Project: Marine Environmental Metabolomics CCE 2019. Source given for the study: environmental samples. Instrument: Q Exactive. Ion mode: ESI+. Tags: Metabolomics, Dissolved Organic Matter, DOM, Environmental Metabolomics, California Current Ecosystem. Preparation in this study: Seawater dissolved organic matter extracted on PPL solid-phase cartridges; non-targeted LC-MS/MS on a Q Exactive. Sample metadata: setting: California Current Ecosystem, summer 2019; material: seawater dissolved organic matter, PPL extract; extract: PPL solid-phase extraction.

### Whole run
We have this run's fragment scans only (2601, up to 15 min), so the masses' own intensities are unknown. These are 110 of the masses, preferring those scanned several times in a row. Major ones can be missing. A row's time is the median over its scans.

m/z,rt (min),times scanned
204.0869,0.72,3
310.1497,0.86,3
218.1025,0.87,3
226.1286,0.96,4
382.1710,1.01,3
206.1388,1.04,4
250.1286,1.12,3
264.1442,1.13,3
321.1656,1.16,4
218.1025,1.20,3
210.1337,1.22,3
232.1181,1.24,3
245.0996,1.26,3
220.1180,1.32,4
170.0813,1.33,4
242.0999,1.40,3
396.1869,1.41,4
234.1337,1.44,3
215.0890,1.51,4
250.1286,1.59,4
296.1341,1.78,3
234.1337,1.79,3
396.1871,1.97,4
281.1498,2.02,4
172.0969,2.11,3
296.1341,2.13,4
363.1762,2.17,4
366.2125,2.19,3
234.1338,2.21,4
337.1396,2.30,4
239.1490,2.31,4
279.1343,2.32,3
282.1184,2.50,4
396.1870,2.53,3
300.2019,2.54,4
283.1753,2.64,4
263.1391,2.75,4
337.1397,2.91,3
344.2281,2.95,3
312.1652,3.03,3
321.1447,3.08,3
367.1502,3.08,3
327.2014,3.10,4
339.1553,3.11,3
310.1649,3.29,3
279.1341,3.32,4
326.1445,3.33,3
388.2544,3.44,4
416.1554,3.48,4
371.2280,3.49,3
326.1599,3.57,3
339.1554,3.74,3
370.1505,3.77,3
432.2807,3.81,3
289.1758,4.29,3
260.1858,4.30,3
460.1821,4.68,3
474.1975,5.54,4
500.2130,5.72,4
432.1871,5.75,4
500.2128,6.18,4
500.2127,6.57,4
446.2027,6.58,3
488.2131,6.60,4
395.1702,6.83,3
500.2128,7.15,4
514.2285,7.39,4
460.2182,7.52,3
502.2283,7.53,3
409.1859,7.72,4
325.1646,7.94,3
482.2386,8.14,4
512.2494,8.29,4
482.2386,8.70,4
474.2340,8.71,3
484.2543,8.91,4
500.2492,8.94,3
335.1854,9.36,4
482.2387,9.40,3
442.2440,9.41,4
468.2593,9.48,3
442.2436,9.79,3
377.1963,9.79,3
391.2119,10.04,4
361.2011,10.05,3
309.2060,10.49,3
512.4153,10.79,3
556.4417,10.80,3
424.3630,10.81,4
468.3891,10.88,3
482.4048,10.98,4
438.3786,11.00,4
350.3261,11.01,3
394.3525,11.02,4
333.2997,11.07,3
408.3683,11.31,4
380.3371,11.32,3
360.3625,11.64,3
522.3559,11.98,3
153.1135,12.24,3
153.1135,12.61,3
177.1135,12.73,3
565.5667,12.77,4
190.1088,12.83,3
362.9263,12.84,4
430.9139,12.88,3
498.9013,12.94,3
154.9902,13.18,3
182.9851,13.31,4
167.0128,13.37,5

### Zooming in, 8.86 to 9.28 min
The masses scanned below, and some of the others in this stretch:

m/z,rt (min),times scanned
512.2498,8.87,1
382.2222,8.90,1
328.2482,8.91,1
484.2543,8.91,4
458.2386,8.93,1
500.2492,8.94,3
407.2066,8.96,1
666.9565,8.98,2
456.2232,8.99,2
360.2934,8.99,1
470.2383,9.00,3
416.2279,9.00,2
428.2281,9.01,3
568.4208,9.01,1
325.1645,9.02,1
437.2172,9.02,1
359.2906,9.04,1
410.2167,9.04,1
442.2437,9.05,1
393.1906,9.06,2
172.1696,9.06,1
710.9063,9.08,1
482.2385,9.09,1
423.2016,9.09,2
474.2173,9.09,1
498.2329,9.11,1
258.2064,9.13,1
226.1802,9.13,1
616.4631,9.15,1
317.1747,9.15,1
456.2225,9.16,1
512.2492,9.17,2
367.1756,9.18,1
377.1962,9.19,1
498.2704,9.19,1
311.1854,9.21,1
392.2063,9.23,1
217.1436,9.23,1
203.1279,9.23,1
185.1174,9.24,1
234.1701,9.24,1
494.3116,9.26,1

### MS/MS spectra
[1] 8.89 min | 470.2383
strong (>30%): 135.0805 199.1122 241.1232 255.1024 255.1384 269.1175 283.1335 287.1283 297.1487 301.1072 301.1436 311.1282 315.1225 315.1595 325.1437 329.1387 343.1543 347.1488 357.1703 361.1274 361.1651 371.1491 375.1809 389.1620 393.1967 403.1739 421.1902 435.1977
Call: Ion C23H36NO9+, likely [M+NH4]+ of C23H32O9; structure open.

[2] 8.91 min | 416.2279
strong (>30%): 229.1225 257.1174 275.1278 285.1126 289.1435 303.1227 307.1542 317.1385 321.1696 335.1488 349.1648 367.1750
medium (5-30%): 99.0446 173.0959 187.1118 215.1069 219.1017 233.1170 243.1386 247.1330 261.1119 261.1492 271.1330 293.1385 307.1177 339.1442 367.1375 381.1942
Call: Ion C20H34NO8+, likely [M+NH4]+ of C20H30O8; structure open.
Peak assignments:
  99.0446: C5H7O2+
  173.0959: C12H13O+
  187.1118: C13H15O+
  215.1069: C14H15O2+
  219.1017: C13H15O3+
  271.1330: C17H19O3+
  285.1126: C17H17O4+
  289.1435: C17H21O4+
  303.1227: C17H19O5+
  307.1542: C17H23O5+
  317.1385: C18H21O5+
  321.1696: C18H25O5+
  335.1488: C18H23O6+
  339.1442: C17H23O7+
  349.1648: C19H25O6+
  367.1750: C19H27O7+

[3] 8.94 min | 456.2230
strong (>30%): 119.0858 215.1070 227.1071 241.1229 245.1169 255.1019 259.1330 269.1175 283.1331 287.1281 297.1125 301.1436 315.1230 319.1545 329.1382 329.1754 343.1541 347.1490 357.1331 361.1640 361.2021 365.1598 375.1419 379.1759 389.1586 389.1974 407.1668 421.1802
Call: Ion C22H34NO9+, likely [M+NH4]+ of C22H30O9; structure open.
Peak assignments:
  119.0858: C9H11+
  215.1070: C14H15O2+
  227.1071: C15H15O2+
  241.1229: C16H17O2+
  245.1169: C15H17O3+
  259.1330: C16H19O3+
  319.1545: C18H23O5+
  329.1382: C19H21O5+
  329.1754: C20H25O4+
  343.1541: C20H23O5+
  347.1490: C19H23O6+
  357.1331: C20H21O6+
  361.1640: C20H25O6+
  361.2021: C21H29O5+ (CH5NO4 lost)
  365.1598: C19H25O7+ (C3H9NO2 lost)
  379.1759: C20H27O7+ (C2H7NO2 lost)

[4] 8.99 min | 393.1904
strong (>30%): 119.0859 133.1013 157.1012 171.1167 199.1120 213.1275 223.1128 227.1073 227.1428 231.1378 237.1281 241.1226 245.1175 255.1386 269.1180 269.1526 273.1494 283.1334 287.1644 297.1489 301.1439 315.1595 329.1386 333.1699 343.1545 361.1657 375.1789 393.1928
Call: The ion is C21H29O7+.
Peak assignments:
  119.0859: C9H11+
  133.1013: C10H13+
  157.1012: C12H13+
  171.1167: C13H15+
  199.1120: C14H15O+
  213.1275: C15H17O+
  227.1073: C15H15O2+
  227.1428: C16H19O+
  231.1378: C15H19O2+
  241.1226: C16H17O2+
  245.1175: C15H17O3+
  255.1386: C17H19O2+
  273.1494: C17H21O3+
  283.1334: C18H19O3+
  287.1644: C18H23O3+
  297.1489: C19H21O3+
  301.1439: C18H21O4+ (C3H8O3 lost)
  315.1595: C19H23O4+ (C2H6O3 lost)
  329.1386: C19H21O5+
  333.1699: C19H25O5+ (C2H4O2 lost)
  343.1545: C20H23O5+
  361.1657: C20H25O6+ (CH4O lost)
  393.1928: C21H29O7+ (precursor)

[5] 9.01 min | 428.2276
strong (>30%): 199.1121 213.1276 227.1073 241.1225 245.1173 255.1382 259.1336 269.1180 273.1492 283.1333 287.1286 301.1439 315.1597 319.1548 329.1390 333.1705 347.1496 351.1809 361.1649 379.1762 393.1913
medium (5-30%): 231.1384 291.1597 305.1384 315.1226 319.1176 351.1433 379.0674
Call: Ion C21H34NO8+, likely [M+NH4]+ of C21H30O8; structure open.
Peak assignments:
  199.1121: C14H15O+
  213.1276: C15H17O+
  227.1073: C15H15O2+
  231.1384: C15H19O2+
  283.1333: C18H19O3+
  291.1597: C17H23O4+
  301.1439: C18H21O4+
  315.1226: C18H19O5+
  315.1597: C19H23O4+
  319.1548: C18H23O5+
  329.1390: C19H21O5+
  333.1705: C19H25O5+
  347.1496: C19H23O6+
  351.1433: C18H23O7+
  351.1809: C19H27O6+ (C2H7NO2 lost)
  361.1649: C20H25O6+
  379.1762: C20H27O7+
  393.1913: C21H29O7+ (H2O + NH3 lost)

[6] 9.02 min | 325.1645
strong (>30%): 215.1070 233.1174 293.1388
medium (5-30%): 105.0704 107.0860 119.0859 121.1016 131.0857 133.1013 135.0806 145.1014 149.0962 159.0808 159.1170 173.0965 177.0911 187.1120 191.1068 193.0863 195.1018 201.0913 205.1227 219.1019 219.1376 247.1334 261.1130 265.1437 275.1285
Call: Ion C17H25O6+, likely [M+H]+ of C17H24O6; structure open.
Peak assignments:
  105.0704: C8H9+
  107.0860: C8H11+
  119.0859: C9H11+
  121.1016: C9H13+
  131.0857: C10H11+
  133.1013: C10H13+
  135.0806: C9H11O+
  145.1014: C11H13+
  149.0962: C10H13O+
  159.0808: C11H11O+
  159.1170: C12H15+
  173.0965: C12H13O+
  177.0911: C11H13O2+
  187.1120: C13H15O+
  191.1068: C12H15O2+
  193.0863: C11H13O3+
  195.1018: C11H15O3+
  205.1227: C13H17O2+
  215.1070: C14H15O2+
  219.1019: C13H15O3+
  219.1376: C14H19O2+
  233.1174: C14H17O3+ (C3H8O3 lost)
  247.1334: C15H19O3+ (C2H6O3 lost)
  261.1130: C15H17O4+
  265.1437: C15H21O4+ (C2H4O2 lost)
  275.1285: C16H19O4+
  293.1388: C16H21O5+ (CH4O lost)

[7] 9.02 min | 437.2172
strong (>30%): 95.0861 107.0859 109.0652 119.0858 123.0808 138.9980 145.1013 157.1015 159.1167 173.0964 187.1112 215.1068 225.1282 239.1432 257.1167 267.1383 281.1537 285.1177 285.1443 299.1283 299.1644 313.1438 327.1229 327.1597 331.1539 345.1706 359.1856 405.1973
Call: Ion C23H33O8+, likely [M+H]+ of C23H32O8; structure open.
Peak assignments:
  95.0861: C7H11+
  107.0859: C8H11+
  109.0652: C7H9O+
  119.0858: C9H11+
  123.0808: C8H11O+
  145.1013: C11H13+
  157.1015: C12H13+
  159.1167: C12H15+
  173.0964: C12H13O+
  187.1112: C13H15O+
  215.1068: C14H15O2+
  225.1282: C16H17O+
  239.1432: C17H19O+
  257.1167: C16H17O3+
  299.1644: C19H23O3+
  327.1597: C20H23O4+
  331.1539: C19H23O5+
  345.1706: C20H25O5+ (C3H8O3 lost)
  359.1856: C21H27O5+ (C2H6O3 lost)

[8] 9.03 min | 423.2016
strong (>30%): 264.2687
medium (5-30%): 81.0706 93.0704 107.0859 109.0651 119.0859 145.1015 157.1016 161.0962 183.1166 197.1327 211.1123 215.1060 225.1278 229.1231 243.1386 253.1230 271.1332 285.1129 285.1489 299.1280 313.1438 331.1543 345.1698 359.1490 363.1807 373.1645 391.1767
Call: Ion C22H31O8+, likely [M+H]+ of C22H30O8; structure open.
Peak assignments:
  81.0706: C6H9+
  93.0704: C7H9+
  107.0859: C8H11+
  109.0651: C7H9O+
  119.0859: C9H11+
  145.1015: C11H13+
  157.1016: C12H13+
  161.0962: C11H13O+
  183.1166: C14H15+
  197.1327: C15H17+
  211.1123: C15H15O+
  225.1278: C16H17O+
  229.1231: C15H17O2+
  243.1386: C16H19O2+
  271.1332: C17H19O3+
  285.1489: C18H21O3+
  313.1438: C19H21O4+
  331.1543: C19H23O5+ (C3H8O3 lost)
  345.1698: C20H25O5+ (C2H6O3 lost)
  359.1490: C20H23O6+
  363.1807: C20H27O6+ (C2H4O2 lost)
  373.1645: C21H25O6+
  391.1767: C21H27O7+ (CH4O lost)

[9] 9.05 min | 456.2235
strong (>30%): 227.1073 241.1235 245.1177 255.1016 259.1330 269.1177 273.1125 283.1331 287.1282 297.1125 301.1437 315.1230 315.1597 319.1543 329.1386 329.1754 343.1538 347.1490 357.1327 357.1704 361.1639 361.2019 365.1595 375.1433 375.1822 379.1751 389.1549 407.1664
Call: The ion is C22H34NO9+.
Peak assignments:
  227.1073: C15H15O2+
  241.1235: C16H17O2+
  245.1177: C15H17O3+
  259.1330: C16H19O3+
  315.1597: C19H23O4+
  319.1543: C18H23O5+
  329.1386: C19H21O5+
  329.1754: C20H25O4+
  343.1538: C20H23O5+
  347.1490: C19H23O6+
  357.1327: C20H21O6+
  357.1704: C21H25O5+
  361.1639: C20H25O6+
  361.2019: C21H29O5+ (CH5NO4 lost)
  365.1595: C19H25O7+ (C3H9NO2 lost)
  375.1433: C20H23O7+
  375.1822: C21H27O6+
  379.1751: C20H27O7+ (C2H7NO2 lost)

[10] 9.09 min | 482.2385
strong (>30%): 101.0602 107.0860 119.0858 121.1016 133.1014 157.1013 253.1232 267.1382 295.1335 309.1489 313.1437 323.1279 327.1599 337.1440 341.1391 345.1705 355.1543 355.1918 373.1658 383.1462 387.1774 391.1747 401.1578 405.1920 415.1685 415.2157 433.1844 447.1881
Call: Ion C24H36NO9+, likely [M+NH4]+ of C24H32O9; structure open. A better scan would help confirm this.
Peak assignments:
  101.0602: C5H9O2+
  107.0860: C8H11+
  119.0858: C9H11+
  121.1016: C9H13+
  133.1014: C10H13+
  157.1013: C12H13+
  253.1232: C17H17O2+
  337.1440: C21H21O4+
  345.1705: C20H25O5+
  355.1543: C21H23O5+
  355.1918: C22H27O4+
  373.1658: C21H25O6+
  391.1747: C21H27O7+ (C3H9NO2 lost)
  405.1920: C22H29O7+ (C2H7NO2 lost)

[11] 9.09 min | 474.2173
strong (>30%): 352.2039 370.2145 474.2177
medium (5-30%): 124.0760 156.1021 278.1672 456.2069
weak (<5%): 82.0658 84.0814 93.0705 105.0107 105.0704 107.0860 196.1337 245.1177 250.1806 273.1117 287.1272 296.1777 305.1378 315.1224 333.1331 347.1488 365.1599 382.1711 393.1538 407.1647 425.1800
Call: Losses from the precursor: H2O to 456.2069. Ranked ion formulas (unconfirmed): C22H38NO6P2+ 0.75. Top candidate: [M+H]+ of C22H37NO6P2. If C22H38NO6P2+: fragments: 456.2069 C22H36NO5P2+, 382.1711 C19H30NO3P2+, 352.2039 C19H31NO3P+, 250.1806 C15H24NO2+, 245.1177 C15H17O3+, 196.1337 C11H18NO2+, 156.1021 C8H14NO2+, 124.0760 C7H10NO+, 107.0860 C8H11+, 105.0704 C8H9+, 93.0705 C7H9+, 84.0814 C5H10N+, 82.0658 C5H8N+.

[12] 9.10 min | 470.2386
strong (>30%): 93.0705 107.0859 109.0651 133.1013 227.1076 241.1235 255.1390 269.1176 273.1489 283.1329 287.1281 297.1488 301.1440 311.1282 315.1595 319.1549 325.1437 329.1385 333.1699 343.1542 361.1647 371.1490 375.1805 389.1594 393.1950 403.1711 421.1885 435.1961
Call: Ion C23H36NO9+, likely [M+NH4]+ of C23H32O9; structure open.
Peak assignments:
  93.0705: C7H9+
  107.0859: C8H11+
  109.0651: C7H9O+
  133.1013: C10H13+
  227.1076: C15H15O2+
  241.1235: C16H17O2+
  255.1390: C17H19O2+
  273.1489: C17H21O3+
  319.1549: C18H23O5+
  325.1437: C20H21O4+
  333.1699: C19H25O5+
  343.1542: C20H23O5+
  361.1647: C20H25O6+
  371.1490: C21H23O6+
  375.1805: C21H27O6+
  389.1594: C21H25O7+

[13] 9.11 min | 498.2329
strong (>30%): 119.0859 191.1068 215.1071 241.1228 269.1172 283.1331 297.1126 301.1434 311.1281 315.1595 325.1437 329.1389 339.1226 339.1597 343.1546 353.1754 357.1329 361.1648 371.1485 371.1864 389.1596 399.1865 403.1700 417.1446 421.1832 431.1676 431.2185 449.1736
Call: Tentative composition C24H36NO10+.
Peak assignments:
  119.0859: C9H11+
  191.1068: C12H15O2+
  215.1071: C14H15O2+
  241.1228: C16H17O2+
  269.1172: C17H17O3+
  301.1434: C18H21O4+
  315.1595: C19H23O4+
  339.1597: C21H23O4+
  353.1754: C22H25O4+
  361.1648: C20H25O6+
  371.1485: C21H23O6+
  371.1864: C22H27O5+
  389.1596: C21H25O7+

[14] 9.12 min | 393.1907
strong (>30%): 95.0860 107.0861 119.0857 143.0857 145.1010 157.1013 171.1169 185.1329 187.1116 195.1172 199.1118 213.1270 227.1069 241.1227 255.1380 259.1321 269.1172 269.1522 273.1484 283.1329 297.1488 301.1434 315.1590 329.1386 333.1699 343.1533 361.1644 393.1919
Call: Ion C21H29O7+, likely [M+H]+ of C21H28O7; structure open.
Peak assignments:
  95.0860: C7H11+
  107.0861: C8H11+
  119.0857: C9H11+
  143.0857: C11H11+
  145.1010: C11H13+
  157.1013: C12H13+
  171.1169: C13H15+
  185.1329: C14H17+
  187.1116: C13H15O+
  195.1172: C15H15+
  199.1118: C14H15O+
  213.1270: C15H17O+
  227.1069: C15H15O2+
  241.1227: C16H17O2+
  255.1380: C17H19O2+
  273.1484: C17H21O3+
  283.1329: C18H19O3+
  297.1488: C19H21O3+
  301.1434: C18H21O4+ (C3H8O3 lost)
  315.1590: C19H23O4+ (C2H6O3 lost)
  329.1386: C19H21O5+
  333.1699: C19H25O5+ (C2H4O2 lost)
  361.1644: C20H25O6+ (CH4O lost)
  393.1919: C21H29O7+ (precursor)

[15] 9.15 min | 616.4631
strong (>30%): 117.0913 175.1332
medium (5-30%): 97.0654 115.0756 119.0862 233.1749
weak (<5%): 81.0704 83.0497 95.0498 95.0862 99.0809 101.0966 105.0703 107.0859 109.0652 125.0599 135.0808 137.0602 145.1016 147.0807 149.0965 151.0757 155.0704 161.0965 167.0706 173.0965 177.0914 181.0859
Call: Likely PPG (10), CC(O)COC(C)COC(C)COC(C)COC(C)COC(C)COC(C)COC(C)COC(C)COC(C)CO or a close isomer (C30H62O11, [M+NH4]+).
Peak assignments:
  81.0704: C6H9+
  95.0498: C6H7O+
  97.0654: C6H9O+
  99.0809: C6H11O+
  115.0756: C6H11O2+
  117.0913: C6H13O2+
  119.0862: C9H11+
  155.0704: C8H11O3+
  175.1332: C9H19O3+
  181.0859: C10H13O3+
  233.1749: C12H25O4+
Candidates for C30H62O11 [M+NH4]+, with the chance of each:
  PPG (10), CC(O)COC(C)COC(C)COC(C)COC(C)COC(C)COC(C)COC(C)COC(C)COC(C)CO (21%)
  none of these (79%)

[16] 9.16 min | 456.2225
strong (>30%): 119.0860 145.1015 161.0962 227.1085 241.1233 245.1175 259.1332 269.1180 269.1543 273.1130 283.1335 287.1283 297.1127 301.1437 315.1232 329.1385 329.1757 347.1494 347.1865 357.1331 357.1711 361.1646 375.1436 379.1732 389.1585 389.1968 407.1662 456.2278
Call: Ion C22H34NO9+, likely [M+NH4]+ of C22H30O9; structure open.
Peak assignments:
  119.0860: C9H11+
  145.1015: C11H13+
  161.0962: C11H13O+
  241.1233: C16H17O2+
  245.1175: C15H17O3+
  259.1332: C16H19O3+
  329.1385: C19H21O5+
  329.1757: C20H25O4+
  347.1494: C19H23O6+
  347.1865: C20H27O5+
  357.1331: C20H21O6+
  357.1711: C21H25O5+
  361.1646: C20H25O6+
  375.1436: C20H23O7+
  456.2278: C22H34NO9+ (precursor)

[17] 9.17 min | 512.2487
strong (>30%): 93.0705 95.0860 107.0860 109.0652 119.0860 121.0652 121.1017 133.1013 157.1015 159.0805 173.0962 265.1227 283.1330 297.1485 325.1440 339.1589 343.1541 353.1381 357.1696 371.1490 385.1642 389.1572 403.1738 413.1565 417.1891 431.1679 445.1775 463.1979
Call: Ion C25H38NO10+, likely [M+NH4]+ of C25H34O10; structure open.
Peak assignments:
  93.0705: C7H9+
  95.0860: C7H11+
  107.0860: C8H11+
  109.0652: C7H9O+
  119.0860: C9H11+
  121.0652: C8H9O+
  121.1017: C9H13+
  133.1013: C10H13+
  157.1015: C12H13+
  159.0805: C11H11O+
  173.0962: C12H13O+
  265.1227: C18H17O2+
  385.1642: C22H25O6+
  463.1979: C24H31O9+

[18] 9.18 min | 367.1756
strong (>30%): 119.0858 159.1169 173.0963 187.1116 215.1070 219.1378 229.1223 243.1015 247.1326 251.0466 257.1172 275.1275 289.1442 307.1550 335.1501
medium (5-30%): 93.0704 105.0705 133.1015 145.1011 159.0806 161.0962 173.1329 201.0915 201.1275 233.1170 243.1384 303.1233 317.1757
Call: Ion C19H27O7+, likely [M+H]+ of C19H26O7; structure open.
Peak assignments:
  93.0704: C7H9+
  105.0705: C8H9+
  119.0858: C9H11+
  133.1015: C10H13+
  145.1011: C11H13+
  159.0806: C11H11O+
  159.1169: C12H15+
  161.0962: C11H13O+
  173.0963: C12H13O+
  173.1329: C13H17+
  187.1116: C13H15O+
  201.0915: C13H13O2+
  201.1275: C14H17O+
  215.1070: C14H15O2+
  219.1378: C14H19O2+
  229.1223: C15H17O2+
  233.1170: C14H17O3+
  243.1384: C16H19O2+
  247.1326: C15H19O3+
  257.1172: C16H17O3+
  275.1275: C16H19O4+ (C3H8O3 lost)
  289.1442: C17H21O4+ (C2H6O3 lost)
  303.1233: C17H19O5+
  307.1550: C17H23O5+ (C2H4O2 lost)
  335.1501: C18H23O6+ (CH4O lost)

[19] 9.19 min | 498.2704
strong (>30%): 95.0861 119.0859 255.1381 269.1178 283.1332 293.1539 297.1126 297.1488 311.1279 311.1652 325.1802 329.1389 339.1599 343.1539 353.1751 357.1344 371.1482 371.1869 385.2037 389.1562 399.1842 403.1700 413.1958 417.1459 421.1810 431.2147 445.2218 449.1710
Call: Tentative composition C25H40NO9+. A better scan would help confirm this. Some main peaks are unassigned, so the spectrum may be mixed.

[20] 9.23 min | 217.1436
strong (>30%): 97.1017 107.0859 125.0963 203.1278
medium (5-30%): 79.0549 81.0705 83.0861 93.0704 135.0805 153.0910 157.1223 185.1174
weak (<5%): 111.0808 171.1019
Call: Likely Dimethyl azelate, COC(=O)CCCCCCCC(=O)OC (C11H20O4, [M+H]+).
Peak assignments:
  79.0549: C6H7+
  81.0705: C6H9+
  83.0861: C6H11+
  93.0704: C7H9+
  97.1017: C7H13+
  107.0859: C8H11+
  125.0963: C8H13O+ (C3H8O3 lost)
  135.0805: C9H11O+
  153.0910: C9H13O2+
  157.1223: C9H17O2+ (C2H4O2 lost)
  171.1019: C9H15O3+ (C2H6O lost)
  185.1174: C10H17O3+ (CH4O lost)
  203.1278: C10H19O4+ (CH2 lost)
Candidates for C11H20O4 [M+H]+, with the chance of each:
  Dimethyl azelate, COC(=O)CCCCCCCC(=O)OC (71%)
  10-Methoxy-10-oxodecanoic acid, COC(=O)CCCCCCCCC(=O)O (4%)
  none of these (25%)

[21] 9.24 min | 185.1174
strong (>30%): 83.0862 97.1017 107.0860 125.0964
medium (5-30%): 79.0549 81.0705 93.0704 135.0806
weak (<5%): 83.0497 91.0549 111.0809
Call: Tentatively COC(=O)CCCCCCCC(=O)O (C10H18O4, [M+H-H2O]+).
Peak assignments:
  79.0549: C6H7+
  81.0705: C6H9+
  83.0497: C5H7O+
  83.0862: C6H11+
  93.0704: C7H9+ (C3H8O3 lost)
  97.1017: C7H13+ (C3H4O3 lost)
  107.0860: C8H11+ (C2H6O3 lost)
  111.0809: C7H11O+ (C3H6O2 lost)
  125.0964: C8H13O+ (C2H4O2 lost)
  135.0806: C9H11O+
Candidates for C10H18O4 [M+H-H2O]+, with the chance of each:
  COC(=O)CCCCCCCC(=O)O (60%)
  Sebacic acid, O=C(O)CCCCCCCCC(=O)O (6%)
  none of these (34%)

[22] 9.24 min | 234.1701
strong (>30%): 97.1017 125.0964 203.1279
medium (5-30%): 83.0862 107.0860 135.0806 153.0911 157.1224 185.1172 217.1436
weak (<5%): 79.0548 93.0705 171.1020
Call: Comes out with scan 20, and together they fit one molecule, C11H20O4, as [M+H]+ there and [M+NH4]+ here. Tentatively Dimethyl azelate, COC(=O)CCCCCCCC(=O)OC (C11H20O4, [M+NH4]+).
Peak assignments:
  79.0548: C6H7+
  83.0862: C6H11+
  97.1017: C7H13+
  107.0860: C8H11+
  125.0964: C8H13O+
  135.0806: C9H11O+
  153.0911: C9H13O2+
  157.1224: C9H17O2+ (C2H7NO2 lost)
  185.1172: C10H17O3+
  203.1279: C10H19O4+ (CH5N lost)
  217.1436: C11H21O4+ (NH3 lost)
Candidates for C11H20O4 [M+NH4]+, with the chance of each:
  Dimethyl azelate, COC(=O)CCCCCCCC(=O)OC (52%)
  10-Methoxy-10-oxodecanoic acid, COC(=O)CCCCCCCCC(=O)O (6%)
  none of these (42%)

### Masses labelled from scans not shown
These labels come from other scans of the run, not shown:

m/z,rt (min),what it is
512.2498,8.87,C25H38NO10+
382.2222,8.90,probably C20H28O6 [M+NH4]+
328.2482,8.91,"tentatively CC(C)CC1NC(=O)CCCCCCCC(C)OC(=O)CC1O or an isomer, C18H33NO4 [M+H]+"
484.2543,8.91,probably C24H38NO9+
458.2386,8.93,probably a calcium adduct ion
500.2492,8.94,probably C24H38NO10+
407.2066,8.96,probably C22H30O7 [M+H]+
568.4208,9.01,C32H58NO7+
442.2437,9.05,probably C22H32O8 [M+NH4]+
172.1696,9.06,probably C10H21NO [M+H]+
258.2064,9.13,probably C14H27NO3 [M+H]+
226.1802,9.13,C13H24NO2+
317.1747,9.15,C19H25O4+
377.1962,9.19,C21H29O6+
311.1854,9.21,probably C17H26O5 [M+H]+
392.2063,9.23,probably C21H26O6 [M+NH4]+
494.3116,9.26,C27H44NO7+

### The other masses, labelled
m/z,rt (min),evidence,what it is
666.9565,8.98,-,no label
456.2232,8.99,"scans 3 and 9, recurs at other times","probably C22H30O9 [M+NH4]+ (perhaps background, or a peak's tail)"
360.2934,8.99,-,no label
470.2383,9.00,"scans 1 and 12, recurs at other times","probably C23H32O9 [M+NH4]+ (perhaps background, or a peak's tail)"
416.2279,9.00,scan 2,probably C20H30O8 [M+NH4]+
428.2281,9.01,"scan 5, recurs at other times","probably C21H30O8 [M+NH4]+ (perhaps background, or a peak's tail)"
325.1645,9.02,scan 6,probably C17H24O6 [M+H]+
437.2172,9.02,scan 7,probably C23H32O8 [M+H]+
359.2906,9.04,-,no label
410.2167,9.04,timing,probably [M+NH4]+ of the molecule that gives 393.1906 (C21H28O7)
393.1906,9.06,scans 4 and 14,probably C21H28O7 [M+H]+
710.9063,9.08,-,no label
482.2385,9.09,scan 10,probably C24H32O9 [M+NH4]+
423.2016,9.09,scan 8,probably C22H30O8 [M+H]+
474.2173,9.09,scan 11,no label
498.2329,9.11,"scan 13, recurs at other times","tentatively C24H36NO10+ (perhaps background, or a peak's tail)"
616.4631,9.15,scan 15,"likely PPG (10) or an isomer, C30H62O11 [M+NH4]+, usually a lab contaminant"
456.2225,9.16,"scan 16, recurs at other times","probably C22H30O9 [M+NH4]+ (perhaps background, or a peak's tail)"
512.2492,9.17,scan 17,probably C25H34O10 [M+NH4]+
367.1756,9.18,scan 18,probably C19H26O7 [M+H]+
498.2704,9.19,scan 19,tentatively C25H40NO9+ (the spectrum may be mixed)
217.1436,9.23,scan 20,"likely Dimethyl azelate, C11H20O4 [M+H]+"
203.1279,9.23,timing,probably [M+H]+ of the molecule that gives 185.1174 (tentatively COC(=O)CCCCCCCC(=O)O)
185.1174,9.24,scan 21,"tentatively COC(=O)CCCCCCCC(=O)O, C10H18O4 [M+H-H2O]+"
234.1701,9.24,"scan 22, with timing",probably [M+NH4]+ of the molecule that gives 217.1436 (likely Dimethyl azelate)

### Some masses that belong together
- At 9.06 min, 2 masses probably come from one molecule, C21H28O7: 393.1906 [M+H]+ and 410.2167 [M+NH4]+.
- At 9.23 min, 2 masses probably come from one molecule, likely Dimethyl azelate (C11H20O4): 217.1436 [M+H]+ and 234.1701 [M+NH4]+.
- At 9.24 min, 2 masses probably come from one molecule, tentatively COC(=O)CCCCCCCC(=O)O (C10H18O4): 185.1174 [M+H-H2O]+ and 203.1279 [M+H]+.